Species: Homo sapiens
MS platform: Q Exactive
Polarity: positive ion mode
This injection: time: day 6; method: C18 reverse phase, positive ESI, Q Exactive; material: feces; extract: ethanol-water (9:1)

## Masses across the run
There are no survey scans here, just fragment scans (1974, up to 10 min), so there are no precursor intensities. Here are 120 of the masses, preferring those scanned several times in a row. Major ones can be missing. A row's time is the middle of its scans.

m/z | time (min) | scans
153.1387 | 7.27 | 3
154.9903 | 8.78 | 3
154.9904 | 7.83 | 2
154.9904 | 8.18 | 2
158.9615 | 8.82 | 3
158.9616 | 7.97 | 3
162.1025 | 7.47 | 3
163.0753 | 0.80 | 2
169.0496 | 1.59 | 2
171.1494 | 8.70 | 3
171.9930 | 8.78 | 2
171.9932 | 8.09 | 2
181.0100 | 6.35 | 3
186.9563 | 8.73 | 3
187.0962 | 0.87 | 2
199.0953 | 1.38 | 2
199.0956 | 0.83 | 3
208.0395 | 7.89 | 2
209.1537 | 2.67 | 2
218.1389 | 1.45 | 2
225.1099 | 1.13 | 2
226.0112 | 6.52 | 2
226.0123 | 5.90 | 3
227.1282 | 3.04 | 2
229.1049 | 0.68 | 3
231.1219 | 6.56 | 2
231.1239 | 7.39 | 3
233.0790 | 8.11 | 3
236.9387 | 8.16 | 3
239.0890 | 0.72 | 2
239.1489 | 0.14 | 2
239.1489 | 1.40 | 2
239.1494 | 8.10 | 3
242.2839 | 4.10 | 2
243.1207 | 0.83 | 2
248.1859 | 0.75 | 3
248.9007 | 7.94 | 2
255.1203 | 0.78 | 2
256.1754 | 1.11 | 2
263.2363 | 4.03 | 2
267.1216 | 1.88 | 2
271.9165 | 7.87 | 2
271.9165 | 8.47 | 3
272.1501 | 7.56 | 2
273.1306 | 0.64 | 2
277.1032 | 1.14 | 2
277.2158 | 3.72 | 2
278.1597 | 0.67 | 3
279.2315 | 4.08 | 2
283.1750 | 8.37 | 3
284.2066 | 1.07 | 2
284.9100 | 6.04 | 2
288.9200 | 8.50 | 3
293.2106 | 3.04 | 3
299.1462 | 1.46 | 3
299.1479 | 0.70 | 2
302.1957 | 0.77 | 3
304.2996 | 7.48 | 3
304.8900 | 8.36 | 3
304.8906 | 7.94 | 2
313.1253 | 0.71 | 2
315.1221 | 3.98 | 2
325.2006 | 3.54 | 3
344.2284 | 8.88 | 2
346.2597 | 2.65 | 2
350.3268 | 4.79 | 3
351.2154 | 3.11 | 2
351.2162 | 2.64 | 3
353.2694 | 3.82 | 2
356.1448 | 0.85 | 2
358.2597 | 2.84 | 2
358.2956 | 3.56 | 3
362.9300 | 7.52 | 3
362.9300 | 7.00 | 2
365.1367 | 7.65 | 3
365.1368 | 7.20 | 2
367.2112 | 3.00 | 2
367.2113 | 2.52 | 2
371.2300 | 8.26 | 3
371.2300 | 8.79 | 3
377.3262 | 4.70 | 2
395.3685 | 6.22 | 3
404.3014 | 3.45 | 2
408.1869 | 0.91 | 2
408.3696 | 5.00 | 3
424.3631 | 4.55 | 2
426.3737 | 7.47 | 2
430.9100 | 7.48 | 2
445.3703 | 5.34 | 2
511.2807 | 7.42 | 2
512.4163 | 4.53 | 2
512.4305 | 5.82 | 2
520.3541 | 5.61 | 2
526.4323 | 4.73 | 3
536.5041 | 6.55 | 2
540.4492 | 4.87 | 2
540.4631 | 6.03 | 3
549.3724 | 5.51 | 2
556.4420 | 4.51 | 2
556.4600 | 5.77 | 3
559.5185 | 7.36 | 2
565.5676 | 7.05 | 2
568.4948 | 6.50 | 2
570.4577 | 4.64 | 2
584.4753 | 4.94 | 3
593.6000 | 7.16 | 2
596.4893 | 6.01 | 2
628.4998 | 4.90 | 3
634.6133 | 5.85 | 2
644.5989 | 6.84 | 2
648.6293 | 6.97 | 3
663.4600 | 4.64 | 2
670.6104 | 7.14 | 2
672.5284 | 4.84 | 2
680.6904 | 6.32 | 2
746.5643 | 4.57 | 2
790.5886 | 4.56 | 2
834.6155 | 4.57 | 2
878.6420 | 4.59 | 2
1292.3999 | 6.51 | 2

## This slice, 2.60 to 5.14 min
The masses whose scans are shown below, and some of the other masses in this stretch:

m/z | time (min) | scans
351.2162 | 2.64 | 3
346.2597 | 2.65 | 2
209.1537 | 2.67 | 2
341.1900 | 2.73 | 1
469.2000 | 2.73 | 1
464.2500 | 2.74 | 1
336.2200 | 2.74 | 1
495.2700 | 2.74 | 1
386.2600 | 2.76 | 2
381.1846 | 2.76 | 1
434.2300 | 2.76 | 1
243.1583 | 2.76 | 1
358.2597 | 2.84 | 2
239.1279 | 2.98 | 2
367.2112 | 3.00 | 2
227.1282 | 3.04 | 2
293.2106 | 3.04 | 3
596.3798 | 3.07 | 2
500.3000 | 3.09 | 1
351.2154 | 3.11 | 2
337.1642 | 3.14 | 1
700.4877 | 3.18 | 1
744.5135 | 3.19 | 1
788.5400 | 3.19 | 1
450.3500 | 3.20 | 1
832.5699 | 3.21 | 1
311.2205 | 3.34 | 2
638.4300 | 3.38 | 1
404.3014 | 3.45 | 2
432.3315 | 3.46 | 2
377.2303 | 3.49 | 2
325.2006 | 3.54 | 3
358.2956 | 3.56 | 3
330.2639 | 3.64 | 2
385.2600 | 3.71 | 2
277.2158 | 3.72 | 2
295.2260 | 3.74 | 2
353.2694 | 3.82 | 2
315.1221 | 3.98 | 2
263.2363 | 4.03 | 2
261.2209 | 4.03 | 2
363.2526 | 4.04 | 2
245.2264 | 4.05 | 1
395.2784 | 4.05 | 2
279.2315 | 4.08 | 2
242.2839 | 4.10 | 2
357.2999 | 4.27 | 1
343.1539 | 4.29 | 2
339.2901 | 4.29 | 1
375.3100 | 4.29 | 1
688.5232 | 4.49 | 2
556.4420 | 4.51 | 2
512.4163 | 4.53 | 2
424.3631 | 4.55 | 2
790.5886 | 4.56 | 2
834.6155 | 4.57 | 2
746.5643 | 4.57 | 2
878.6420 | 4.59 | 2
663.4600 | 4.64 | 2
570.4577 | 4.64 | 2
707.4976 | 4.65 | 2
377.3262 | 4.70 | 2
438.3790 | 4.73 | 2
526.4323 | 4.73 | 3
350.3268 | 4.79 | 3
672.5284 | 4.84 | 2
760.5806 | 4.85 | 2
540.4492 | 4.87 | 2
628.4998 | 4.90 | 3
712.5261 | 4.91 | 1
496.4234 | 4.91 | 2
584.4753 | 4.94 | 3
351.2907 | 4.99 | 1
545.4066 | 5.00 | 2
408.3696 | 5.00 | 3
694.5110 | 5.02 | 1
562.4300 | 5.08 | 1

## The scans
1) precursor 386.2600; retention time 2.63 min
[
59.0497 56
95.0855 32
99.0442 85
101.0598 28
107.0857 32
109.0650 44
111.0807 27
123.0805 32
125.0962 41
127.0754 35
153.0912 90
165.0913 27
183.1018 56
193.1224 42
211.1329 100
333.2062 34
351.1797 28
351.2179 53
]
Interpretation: Low-mass fragments fit 107.0857 C8H11+, 95.0855 C7H11+, 59.0497 C3H7O+.

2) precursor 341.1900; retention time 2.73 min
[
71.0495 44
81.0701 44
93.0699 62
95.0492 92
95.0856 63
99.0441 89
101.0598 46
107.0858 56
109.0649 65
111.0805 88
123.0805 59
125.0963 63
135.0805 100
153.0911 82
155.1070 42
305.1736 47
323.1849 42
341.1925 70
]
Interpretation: Low-mass fragments fit 155.1070 C9H15O2+, 107.0858 C8H11+, 95.0856 C7H11+, 93.0699 C7H9+, 81.0701 C6H9+, 71.0495 C4H7O+.

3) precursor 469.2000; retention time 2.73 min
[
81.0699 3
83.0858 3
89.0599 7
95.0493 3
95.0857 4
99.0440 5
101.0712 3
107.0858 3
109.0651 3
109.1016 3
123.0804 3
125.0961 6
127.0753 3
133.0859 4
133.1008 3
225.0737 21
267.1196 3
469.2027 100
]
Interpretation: Low-mass fragments fit 133.1008 C10H13+, 109.1016 C8H13+, 107.0858 C8H11+, 101.0712 C4H9N2O+, 95.0857 C7H11+, 89.0599 C4H9O2+, 83.0858 C6H11+, 81.0699 C6H9+. Ranked ion formulas (unconfirmed): C22H33N2O7S+ 0.11.

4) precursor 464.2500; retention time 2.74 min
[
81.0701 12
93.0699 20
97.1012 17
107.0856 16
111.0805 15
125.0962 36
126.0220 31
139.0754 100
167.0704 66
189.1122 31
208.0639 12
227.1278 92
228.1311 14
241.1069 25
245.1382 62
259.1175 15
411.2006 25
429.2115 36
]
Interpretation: Ion C21H38NO10+, likely [M+NH4]+ of C21H34O10; structure open. This scan alone may not settle the call. (p = 0.85).
Fragment ions:
81.0701 C6H9+
93.0699 C7H9+
97.1012 C7H13+
107.0856 C8H11+
111.0805 C7H11O+
125.0962 C8H13O+
139.0754 C8H11O2+
167.0704 C9H11O3+
189.1122 C9H17O4+
227.1278 C12H19O4+
241.1069 C12H17O5+
245.1382 C12H21O5+
259.1175 C12H19O6+
411.2006 C21H31O8+
429.2115 C21H33O9+

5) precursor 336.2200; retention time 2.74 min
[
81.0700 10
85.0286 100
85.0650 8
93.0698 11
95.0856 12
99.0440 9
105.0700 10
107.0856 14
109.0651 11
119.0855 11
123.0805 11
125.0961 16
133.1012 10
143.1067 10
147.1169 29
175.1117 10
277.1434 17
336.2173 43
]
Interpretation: Tentative composition C19H30NO4+. (p = 0.72).
Fragment ions:
81.0700 C6H9+
85.0286 C4H5O2+
85.0650 C5H9O+
93.0698 C7H9+
95.0856 C7H11+
99.0440 C5H7O2+
105.0700 C8H9+
107.0856 C8H11+
109.0651 C7H9O+
119.0855 C9H11+
123.0805 C8H11O+
125.0961 C8H13O+
133.1012 C10H13+
143.1067 C8H15O2+
147.1169 C11H15+
175.1117 C12H15O+
277.1434 C16H21O4+
336.2173 precursor

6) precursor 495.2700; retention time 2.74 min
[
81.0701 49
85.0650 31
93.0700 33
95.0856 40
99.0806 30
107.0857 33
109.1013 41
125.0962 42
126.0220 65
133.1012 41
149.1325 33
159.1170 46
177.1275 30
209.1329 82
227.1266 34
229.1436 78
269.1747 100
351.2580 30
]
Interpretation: Tentative composition C25H39N2O8+. Another ion of the same compound would help confirm this. (p = 0.52).
Fragment ions:
81.0701 C6H9+
85.0650 C5H9O+
93.0700 C7H9+
95.0856 C7H11+
99.0806 C6H11O+
107.0857 C8H11+
109.1013 C8H13+
125.0962 C8H13O+
133.1012 C10H13+
149.1325 C11H17+
159.1170 C12H15+
177.1275 C12H17O+
209.1329 C16H17+
227.1266 C12H19O4+
229.1436 C12H21O4+
269.1747 C15H25O4+
351.2580 C24H33NO+•

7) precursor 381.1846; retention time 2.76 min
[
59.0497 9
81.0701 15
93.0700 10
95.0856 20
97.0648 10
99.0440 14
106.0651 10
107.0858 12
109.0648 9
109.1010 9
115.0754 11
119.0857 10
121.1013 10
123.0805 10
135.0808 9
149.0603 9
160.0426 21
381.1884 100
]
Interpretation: Ranked ion formulas (unconfirmed): C19H29N2O4S+ 0.64. Top candidate: [M+H]+ of C19H28N2O4S. Assuming C19H29N2O4S+: assigned ions: 160.0426 C6H10NO2S+, 149.0603 C9H9O2+, 135.0808 C9H11O+, 123.0805 C8H11O+, 121.1013 C9H13+, 119.0857 C9H11+, 115.0754 C6H11O2+, 109.1010 C8H13+, 109.0648 C7H9O+, 107.0858 C8H11+, 106.0651 C7H8N+, 99.0440 C5H7O2+, 97.0648 C6H9O+, 95.0856 C7H11+, 93.0700 C7H9+, 81.0701 C6H9+, 59.0497 C3H7O+.

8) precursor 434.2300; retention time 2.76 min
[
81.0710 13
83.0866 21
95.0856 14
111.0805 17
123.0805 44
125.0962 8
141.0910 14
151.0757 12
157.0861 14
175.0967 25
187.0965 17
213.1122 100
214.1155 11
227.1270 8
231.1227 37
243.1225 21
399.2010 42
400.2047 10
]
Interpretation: Low-mass fragments fit 95.0856 C7H11+.

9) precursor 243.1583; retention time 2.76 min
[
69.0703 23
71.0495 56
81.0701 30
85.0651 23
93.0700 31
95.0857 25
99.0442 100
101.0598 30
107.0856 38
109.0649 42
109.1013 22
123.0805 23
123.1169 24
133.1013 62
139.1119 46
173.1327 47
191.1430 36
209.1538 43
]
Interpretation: Ion C13H23O4+, likely [M+H]+ of C13H22O4; structure open. (p = 0.89).
Fragment ions:
69.0703 C5H9+
71.0495 C4H7O+
81.0701 C6H9+
85.0651 C5H9O+
93.0700 C7H9+
95.0857 C7H11+
99.0442 C5H7O2+
101.0598 C5H9O2+
107.0856 C8H11+
109.0649 C7H9O+
109.1013 C8H13+
123.0805 C8H11O+
123.1169 C9H15+
133.1013 C10H13+
139.1119 C9H15O+

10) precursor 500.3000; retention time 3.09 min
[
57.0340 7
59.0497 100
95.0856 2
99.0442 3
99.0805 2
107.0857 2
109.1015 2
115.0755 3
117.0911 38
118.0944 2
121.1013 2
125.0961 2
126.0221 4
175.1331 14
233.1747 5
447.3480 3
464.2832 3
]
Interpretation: Low-mass fragments fit 59.0497 C3H7O+, 57.0340 C3H5O+. Ranked ion formulas (unconfirmed): C29H42NO6+ 0.47; C22H47NO9P+ 0.20.

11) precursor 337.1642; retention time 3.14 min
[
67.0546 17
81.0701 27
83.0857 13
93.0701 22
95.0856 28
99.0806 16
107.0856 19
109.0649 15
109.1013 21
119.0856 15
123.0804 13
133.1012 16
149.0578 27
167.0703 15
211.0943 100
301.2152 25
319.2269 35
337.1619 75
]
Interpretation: Ion C16H26NaO6+, likely [M+Na]+ of C16H26O6; structure open. (p = 0.82).
Fragment ions:
67.0546 C5H7+
81.0701 C6H9+
83.0857 C6H11+
93.0701 C7H9+
95.0856 C7H11+
99.0806 C6H11O+
107.0856 C8H11+
109.0649 C7H9O+
109.1013 C8H13+
119.0856 C9H11+
123.0804 C8H11O+
133.1012 C10H13+
149.0578 C7H10NaO2+
167.0703 C9H11O3+
211.0943 C9H16NaO4+
337.1619 precursor

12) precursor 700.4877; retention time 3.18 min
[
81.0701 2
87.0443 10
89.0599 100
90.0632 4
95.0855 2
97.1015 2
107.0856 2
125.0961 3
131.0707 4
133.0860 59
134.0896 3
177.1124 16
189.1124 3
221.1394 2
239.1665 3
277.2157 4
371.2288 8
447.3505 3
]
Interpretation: Low-mass fragments fit 89.0599 C4H9O2+, 87.0443 C4H7O2+.

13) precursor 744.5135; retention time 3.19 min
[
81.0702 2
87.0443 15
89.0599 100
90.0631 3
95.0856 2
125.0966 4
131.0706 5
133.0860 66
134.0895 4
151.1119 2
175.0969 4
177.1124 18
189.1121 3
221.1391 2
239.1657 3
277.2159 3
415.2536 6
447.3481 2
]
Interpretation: Low-mass fragments fit 89.0599 C4H9O2+, 87.0443 C4H7O2+.

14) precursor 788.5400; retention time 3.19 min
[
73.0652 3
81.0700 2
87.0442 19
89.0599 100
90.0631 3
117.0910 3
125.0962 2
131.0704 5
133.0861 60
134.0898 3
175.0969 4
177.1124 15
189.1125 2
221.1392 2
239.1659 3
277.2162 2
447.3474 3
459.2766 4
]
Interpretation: Low-mass fragments fit 89.0599 C4H9O2+, 87.0442 C4H7O2+.

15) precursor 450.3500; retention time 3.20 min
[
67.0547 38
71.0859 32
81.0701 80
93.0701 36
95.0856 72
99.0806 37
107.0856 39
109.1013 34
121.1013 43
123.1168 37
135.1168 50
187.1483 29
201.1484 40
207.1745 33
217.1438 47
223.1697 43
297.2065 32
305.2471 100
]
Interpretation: Low-mass fragments fit 135.1168 C10H15+, 123.1168 C9H15+, 121.1013 C9H13+, 109.1013 C8H13+, 107.0856 C8H11+, 95.0856 C7H11+, 93.0701 C7H9+, 81.0701 C6H9+, 71.0859 C5H11+, 67.0547 C5H7+.

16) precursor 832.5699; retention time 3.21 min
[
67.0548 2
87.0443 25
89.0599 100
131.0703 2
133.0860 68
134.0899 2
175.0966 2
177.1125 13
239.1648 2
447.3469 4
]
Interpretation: Tentative composition C44H83NO11P+. (p = 0.58).
Fragment ions:
87.0443 C4H7O2+
447.3469 C28H47O4+

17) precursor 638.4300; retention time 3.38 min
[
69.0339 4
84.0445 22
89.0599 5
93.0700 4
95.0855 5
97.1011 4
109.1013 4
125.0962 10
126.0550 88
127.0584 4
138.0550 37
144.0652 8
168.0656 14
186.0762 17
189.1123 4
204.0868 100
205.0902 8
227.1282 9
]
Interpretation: Ion formula C35H60NO9+; adduct and structure open. (p = 0.95).
Fragment ions:
69.0339 C4H5O+
84.0445 C4H6NO+
93.0700 C7H9+
95.0855 C7H11+
97.1011 C7H13+
109.1013 C8H13+
125.0962 C8H13O+
126.0550 C6H8NO2+
138.0550 C7H8NO2+
144.0652 C6H10NO3+
168.0656 C8H10NO3+
186.0762 C8H12NO4+
189.1123 C9H17O4+
204.0868 C8H14NO5+
227.1282 C12H19O4+

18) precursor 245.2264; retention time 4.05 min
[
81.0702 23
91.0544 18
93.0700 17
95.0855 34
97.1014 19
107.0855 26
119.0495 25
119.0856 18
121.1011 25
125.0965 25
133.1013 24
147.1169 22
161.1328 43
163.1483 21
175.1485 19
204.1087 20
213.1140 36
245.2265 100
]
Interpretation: Ion formula C18H29+; adduct and structure open. (p = 1.00).
Fragment ions:
81.0702 C6H9+
91.0544 C7H7+
93.0700 C7H9+
95.0855 C7H11+
97.1014 C7H13+
107.0855 C8H11+
119.0856 C9H11+
121.1011 C9H13+
133.1013 C10H13+
147.1169 C11H15+
161.1328 C12H17+
163.1483 C12H19+
175.1485 C13H19+
245.2265 precursor

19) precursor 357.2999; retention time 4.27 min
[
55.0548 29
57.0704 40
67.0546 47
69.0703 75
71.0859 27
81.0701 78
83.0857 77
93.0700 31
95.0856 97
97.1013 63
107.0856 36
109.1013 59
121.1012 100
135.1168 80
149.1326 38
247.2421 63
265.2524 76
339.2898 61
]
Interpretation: Lipid MG 18:1 (C21H40O4, [M+H]+); chains and positions are not fixed. (p = 0.97).
Fragment ions:
55.0548 C4H7+
57.0704 C4H9+
67.0546 C5H7+
69.0703 C5H9+
71.0859 C5H11+
81.0701 C6H9+
83.0857 C6H11+
93.0700 C7H9+
95.0856 C7H11+
97.1013 C7H13+
107.0856 C8H11+
109.1013 C8H13+
121.1012 C9H13+
135.1168 C10H15+
149.1326 C11H17+
247.2421 C18H31+
265.2524 C18H33O+
339.2898 C21H39O3+

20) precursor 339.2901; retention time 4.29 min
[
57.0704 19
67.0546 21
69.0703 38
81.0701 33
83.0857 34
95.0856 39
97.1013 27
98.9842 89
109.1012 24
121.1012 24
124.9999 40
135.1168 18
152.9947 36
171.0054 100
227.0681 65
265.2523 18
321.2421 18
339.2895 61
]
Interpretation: Elutes with scan 19, and together they fit one molecule, C21H40O4, as [M+H]+ there and [M+H-H2O]+ here. So this ion is probably C21H39O3+.
Fragment ions:
57.0704 C4H9+
67.0546 C5H7+
69.0703 C5H9+
81.0701 C6H9+
83.0857 C6H11+
95.0856 C7H11+
97.1013 C7H13+
109.1012 C8H13+
121.1012 C9H13+
135.1168 C10H15+
265.2523 C18H33O+
339.2895 precursor

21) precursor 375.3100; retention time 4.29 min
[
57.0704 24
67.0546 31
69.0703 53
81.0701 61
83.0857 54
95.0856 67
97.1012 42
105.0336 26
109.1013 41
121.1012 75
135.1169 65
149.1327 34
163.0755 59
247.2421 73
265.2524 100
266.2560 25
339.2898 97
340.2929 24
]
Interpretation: Likely the lipid MG 18:0;O (C21H42O5, [M+H]+). (p = 0.86).
Fragment ions:
57.0704 C4H9+
67.0546 C5H7+
69.0703 C5H9+
81.0701 C6H9+
83.0857 C6H11+
95.0856 C7H11+
97.1012 C7H13+
105.0336 C7H5O+
109.1013 C8H13+
121.1012 C9H13+
135.1169 C10H15+
149.1327 C11H17+
247.2421 C18H31+
265.2524 C18H33O+
339.2898 C21H39O3+

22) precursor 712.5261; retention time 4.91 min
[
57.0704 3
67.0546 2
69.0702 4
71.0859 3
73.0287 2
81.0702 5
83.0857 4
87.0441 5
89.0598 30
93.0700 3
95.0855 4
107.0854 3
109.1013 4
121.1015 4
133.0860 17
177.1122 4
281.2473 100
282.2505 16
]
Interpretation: Ion C36H74NO12+, likely [M+NH4]+ of C36H70O12; structure open. (p = 0.94). Likely class: Fatty Acyls.
Ranked candidates for C36H70O12 [M+NH4]+:
CCCCCCC(O)CC=CCCCCCCCC(=O)OCCOCCOCCOCCOCCOCCOCCOCCOCCO (in silico) (0.07)
CCCCCCC=CCCCCCCCC(=O)OCCOCCOCCOCCOCCOCCOCCOCCOCCOCCO (in silico) (0.03)
not listed (0.90)
Fragment ions:
81.0702 C6H9+
87.0441 C4H7O2+
89.0598 C4H9O2+
95.0855 C7H11+
133.0860 C6H13O3+
177.1122 C8H17O4+
281.2473 C18H33O2+

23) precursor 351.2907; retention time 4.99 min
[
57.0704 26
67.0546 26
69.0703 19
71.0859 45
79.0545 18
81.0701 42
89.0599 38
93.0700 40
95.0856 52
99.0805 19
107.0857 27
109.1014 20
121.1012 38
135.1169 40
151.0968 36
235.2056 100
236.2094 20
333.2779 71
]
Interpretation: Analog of FA 18:3;O; mass difference +56.0626, +C4H8. Likely C22H38O3, observed as [M+H]+. Suggests C4H8 more (longer chain). Treat the relationship as a lead only.
Fragment ions:
67.0546 C5H7+
69.0703 C5H9+
71.0859 C5H11+
79.0545 C6H7+
81.0701 C6H9+
93.0700 C7H9+
95.0856 C7H11+
99.0805 C6H11O+
107.0857 C8H11+
109.1014 C8H13+
121.1012 C9H13+
135.1169 C10H15+
235.2056 C16H27O+
333.2779 C22H37O2+

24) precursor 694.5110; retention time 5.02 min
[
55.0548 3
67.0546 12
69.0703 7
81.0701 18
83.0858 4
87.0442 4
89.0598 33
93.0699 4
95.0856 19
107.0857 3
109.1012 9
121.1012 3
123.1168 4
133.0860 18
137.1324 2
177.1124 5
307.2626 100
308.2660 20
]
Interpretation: Ion C36H72NO11+, likely [M+NH4]+ of C36H68O11; structure open. (p = 0.92).
Ranked candidates for C36H68O11 [M+NH4]+:
CCCCCC=CCC=CCCCCCCCC(=O)OCCOCCOCCOCCOCCOCCOCCOCCOCCO (in silico) (0.22)
not listed (0.78)
Fragment ions:
67.0546 C5H7+
69.0703 C5H9+
81.0701 C6H9+
89.0598 C4H9O2+
95.0856 C7H11+
109.1012 C8H13+
133.0860 C6H13O3+
177.1124 C8H17O4+
307.2626 C20H35O2+

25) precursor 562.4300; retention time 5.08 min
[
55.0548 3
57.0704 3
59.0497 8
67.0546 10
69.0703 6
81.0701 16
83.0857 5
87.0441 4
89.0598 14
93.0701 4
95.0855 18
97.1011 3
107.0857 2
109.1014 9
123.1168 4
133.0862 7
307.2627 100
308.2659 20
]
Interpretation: Tentatively CCCCCC=CCC=CCCCCCCCC(=O)OCCOCCOCCOCCOCCOCCO or a related isomer (C30H56O8, [M+NH4]+). (p = 0.62). Likely class: Fatty Acyls.
Fragment ions:
59.0497 C3H7O+
67.0546 C5H7+
69.0703 C5H9+
81.0701 C6H9+
83.0857 C6H11+
95.0855 C7H11+
109.1014 C8H13+
307.2627 C20H35O2+

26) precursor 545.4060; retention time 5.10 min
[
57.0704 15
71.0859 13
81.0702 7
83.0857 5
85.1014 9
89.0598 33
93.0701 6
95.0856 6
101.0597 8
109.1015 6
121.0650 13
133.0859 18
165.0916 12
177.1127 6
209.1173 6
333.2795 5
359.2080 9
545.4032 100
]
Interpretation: Elutes with scan 25, and together they fit one molecule, C30H56O8, as [M+NH4]+ there and [M+H]+ here. From this scan alone: Tentative composition C28H58NaO8+. Another ion of the same compound would help confirm this. (p = 0.71).
Fragment ions:
57.0704 C4H9+
71.0859 C5H11+
81.0702 C6H9+
83.0857 C6H11+
85.1014 C6H13+
93.0701 C7H9+
95.0856 C7H11+
101.0597 C5H9O2+
109.1015 C8H13+
121.0650 C8H9O+
165.0916 C10H13O2+
209.1173 C12H17O3+
545.4032 precursor

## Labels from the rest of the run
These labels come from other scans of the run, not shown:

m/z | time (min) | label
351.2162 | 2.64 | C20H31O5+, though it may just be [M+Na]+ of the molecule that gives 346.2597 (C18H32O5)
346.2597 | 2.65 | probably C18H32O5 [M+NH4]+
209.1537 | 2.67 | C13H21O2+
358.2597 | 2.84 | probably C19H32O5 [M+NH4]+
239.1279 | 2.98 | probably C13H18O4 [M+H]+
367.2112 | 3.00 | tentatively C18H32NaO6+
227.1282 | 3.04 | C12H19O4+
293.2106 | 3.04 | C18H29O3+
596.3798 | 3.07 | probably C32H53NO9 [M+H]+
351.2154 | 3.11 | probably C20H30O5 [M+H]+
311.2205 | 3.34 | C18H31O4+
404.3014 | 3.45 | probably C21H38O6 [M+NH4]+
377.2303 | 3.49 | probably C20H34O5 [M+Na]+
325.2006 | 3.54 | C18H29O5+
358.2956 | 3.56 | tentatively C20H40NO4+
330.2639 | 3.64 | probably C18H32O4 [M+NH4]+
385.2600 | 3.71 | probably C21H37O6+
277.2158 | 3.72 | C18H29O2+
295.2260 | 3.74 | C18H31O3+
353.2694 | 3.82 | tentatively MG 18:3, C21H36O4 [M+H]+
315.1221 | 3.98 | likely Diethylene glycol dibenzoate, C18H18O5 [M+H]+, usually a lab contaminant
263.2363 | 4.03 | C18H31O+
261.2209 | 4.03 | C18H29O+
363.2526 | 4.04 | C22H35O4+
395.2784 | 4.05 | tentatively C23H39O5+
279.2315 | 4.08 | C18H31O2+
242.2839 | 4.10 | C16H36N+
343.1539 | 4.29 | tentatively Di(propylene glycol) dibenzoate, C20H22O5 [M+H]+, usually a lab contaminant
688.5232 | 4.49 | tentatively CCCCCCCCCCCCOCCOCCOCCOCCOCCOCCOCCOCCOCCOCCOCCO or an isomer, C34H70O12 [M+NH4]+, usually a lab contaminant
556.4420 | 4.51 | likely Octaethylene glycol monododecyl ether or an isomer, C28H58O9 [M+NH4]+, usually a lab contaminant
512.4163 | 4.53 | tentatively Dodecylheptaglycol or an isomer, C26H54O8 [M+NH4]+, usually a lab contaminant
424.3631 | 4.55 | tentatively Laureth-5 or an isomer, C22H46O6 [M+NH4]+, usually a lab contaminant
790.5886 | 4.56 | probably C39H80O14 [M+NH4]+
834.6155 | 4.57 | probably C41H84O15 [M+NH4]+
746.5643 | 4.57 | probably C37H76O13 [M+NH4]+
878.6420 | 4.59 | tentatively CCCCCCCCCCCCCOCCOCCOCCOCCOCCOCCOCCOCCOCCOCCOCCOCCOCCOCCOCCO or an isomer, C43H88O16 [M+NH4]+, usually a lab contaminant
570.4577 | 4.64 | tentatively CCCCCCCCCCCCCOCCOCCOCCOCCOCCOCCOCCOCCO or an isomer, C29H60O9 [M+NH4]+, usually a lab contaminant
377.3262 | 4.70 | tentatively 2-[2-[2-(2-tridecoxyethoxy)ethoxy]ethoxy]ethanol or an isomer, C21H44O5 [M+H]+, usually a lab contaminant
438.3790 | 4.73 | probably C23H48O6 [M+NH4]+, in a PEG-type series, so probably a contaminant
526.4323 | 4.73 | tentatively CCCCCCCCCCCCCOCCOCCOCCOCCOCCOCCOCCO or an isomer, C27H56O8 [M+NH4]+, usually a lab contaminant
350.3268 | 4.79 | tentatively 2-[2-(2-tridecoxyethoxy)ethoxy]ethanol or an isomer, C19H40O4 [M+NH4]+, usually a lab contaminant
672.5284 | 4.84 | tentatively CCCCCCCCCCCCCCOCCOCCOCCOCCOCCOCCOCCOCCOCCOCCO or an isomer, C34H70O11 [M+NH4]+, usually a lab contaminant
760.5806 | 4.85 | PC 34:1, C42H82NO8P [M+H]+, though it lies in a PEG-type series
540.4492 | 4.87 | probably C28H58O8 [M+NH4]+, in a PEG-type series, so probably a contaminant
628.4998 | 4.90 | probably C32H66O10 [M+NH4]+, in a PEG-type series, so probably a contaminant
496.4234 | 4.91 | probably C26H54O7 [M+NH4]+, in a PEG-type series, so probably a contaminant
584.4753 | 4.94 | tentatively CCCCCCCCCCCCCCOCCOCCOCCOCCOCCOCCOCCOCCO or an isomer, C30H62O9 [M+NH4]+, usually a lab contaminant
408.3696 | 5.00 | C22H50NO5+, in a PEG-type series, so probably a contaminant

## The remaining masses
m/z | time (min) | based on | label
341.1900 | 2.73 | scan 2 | not assigned
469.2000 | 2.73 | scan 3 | not assigned
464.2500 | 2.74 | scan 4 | probably C21H34O10 [M+NH4]+
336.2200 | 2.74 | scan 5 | tentatively C19H30NO4+
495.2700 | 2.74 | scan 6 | tentatively C25H39N2O8+
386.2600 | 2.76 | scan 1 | not assigned
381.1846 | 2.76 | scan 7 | not assigned
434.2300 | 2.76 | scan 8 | not assigned
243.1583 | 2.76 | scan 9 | probably C13H22O4 [M+H]+
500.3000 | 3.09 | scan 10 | not assigned
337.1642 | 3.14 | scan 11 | probably C16H26O6 [M+Na]+
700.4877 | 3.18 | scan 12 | not assigned
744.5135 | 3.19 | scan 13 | not assigned
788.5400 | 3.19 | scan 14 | not assigned
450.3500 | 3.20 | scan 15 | not assigned
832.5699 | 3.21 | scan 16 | tentatively C44H83NO11P+
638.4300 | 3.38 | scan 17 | C35H60NO9+
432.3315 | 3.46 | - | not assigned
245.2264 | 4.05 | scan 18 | C18H29+
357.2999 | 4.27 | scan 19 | MG 18:1, C21H40O4 [M+H]+
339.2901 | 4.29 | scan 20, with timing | probably [M+H-H2O]+ of the molecule that gives 357.2999 (MG 18:1)
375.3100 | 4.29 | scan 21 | likely MG 18:0;O, C21H42O5 [M+H]+
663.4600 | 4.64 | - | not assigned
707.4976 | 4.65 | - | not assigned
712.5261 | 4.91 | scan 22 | probably C36H70O12 [M+NH4]+
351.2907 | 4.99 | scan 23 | probably C22H38O3 [M+H]+
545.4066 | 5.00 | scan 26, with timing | tentatively C28H58NaO8+, though it may just be [M+H]+ of the molecule that gives 562.4300 (tentatively CCCCCC=CCC=CCCCCCCCC(=O)OCCOCCOCCOCCOCCOCCO or an isomer), usually a lab contaminant
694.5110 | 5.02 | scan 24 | probably C36H68O11 [M+NH4]+
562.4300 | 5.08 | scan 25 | tentatively CCCCCC=CCC=CCCCCCCCC(=O)OCCOCCOCCOCCOCCOCCO or an isomer, C30H56O8 [M+NH4]+, usually a lab contaminant

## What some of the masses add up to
- At 4.27 min, 2 masses probably come from one molecule, MG 18:1 (C21H40O4): 357.2999 [M+H]+ and 339.2901 [M+H-H2O]+.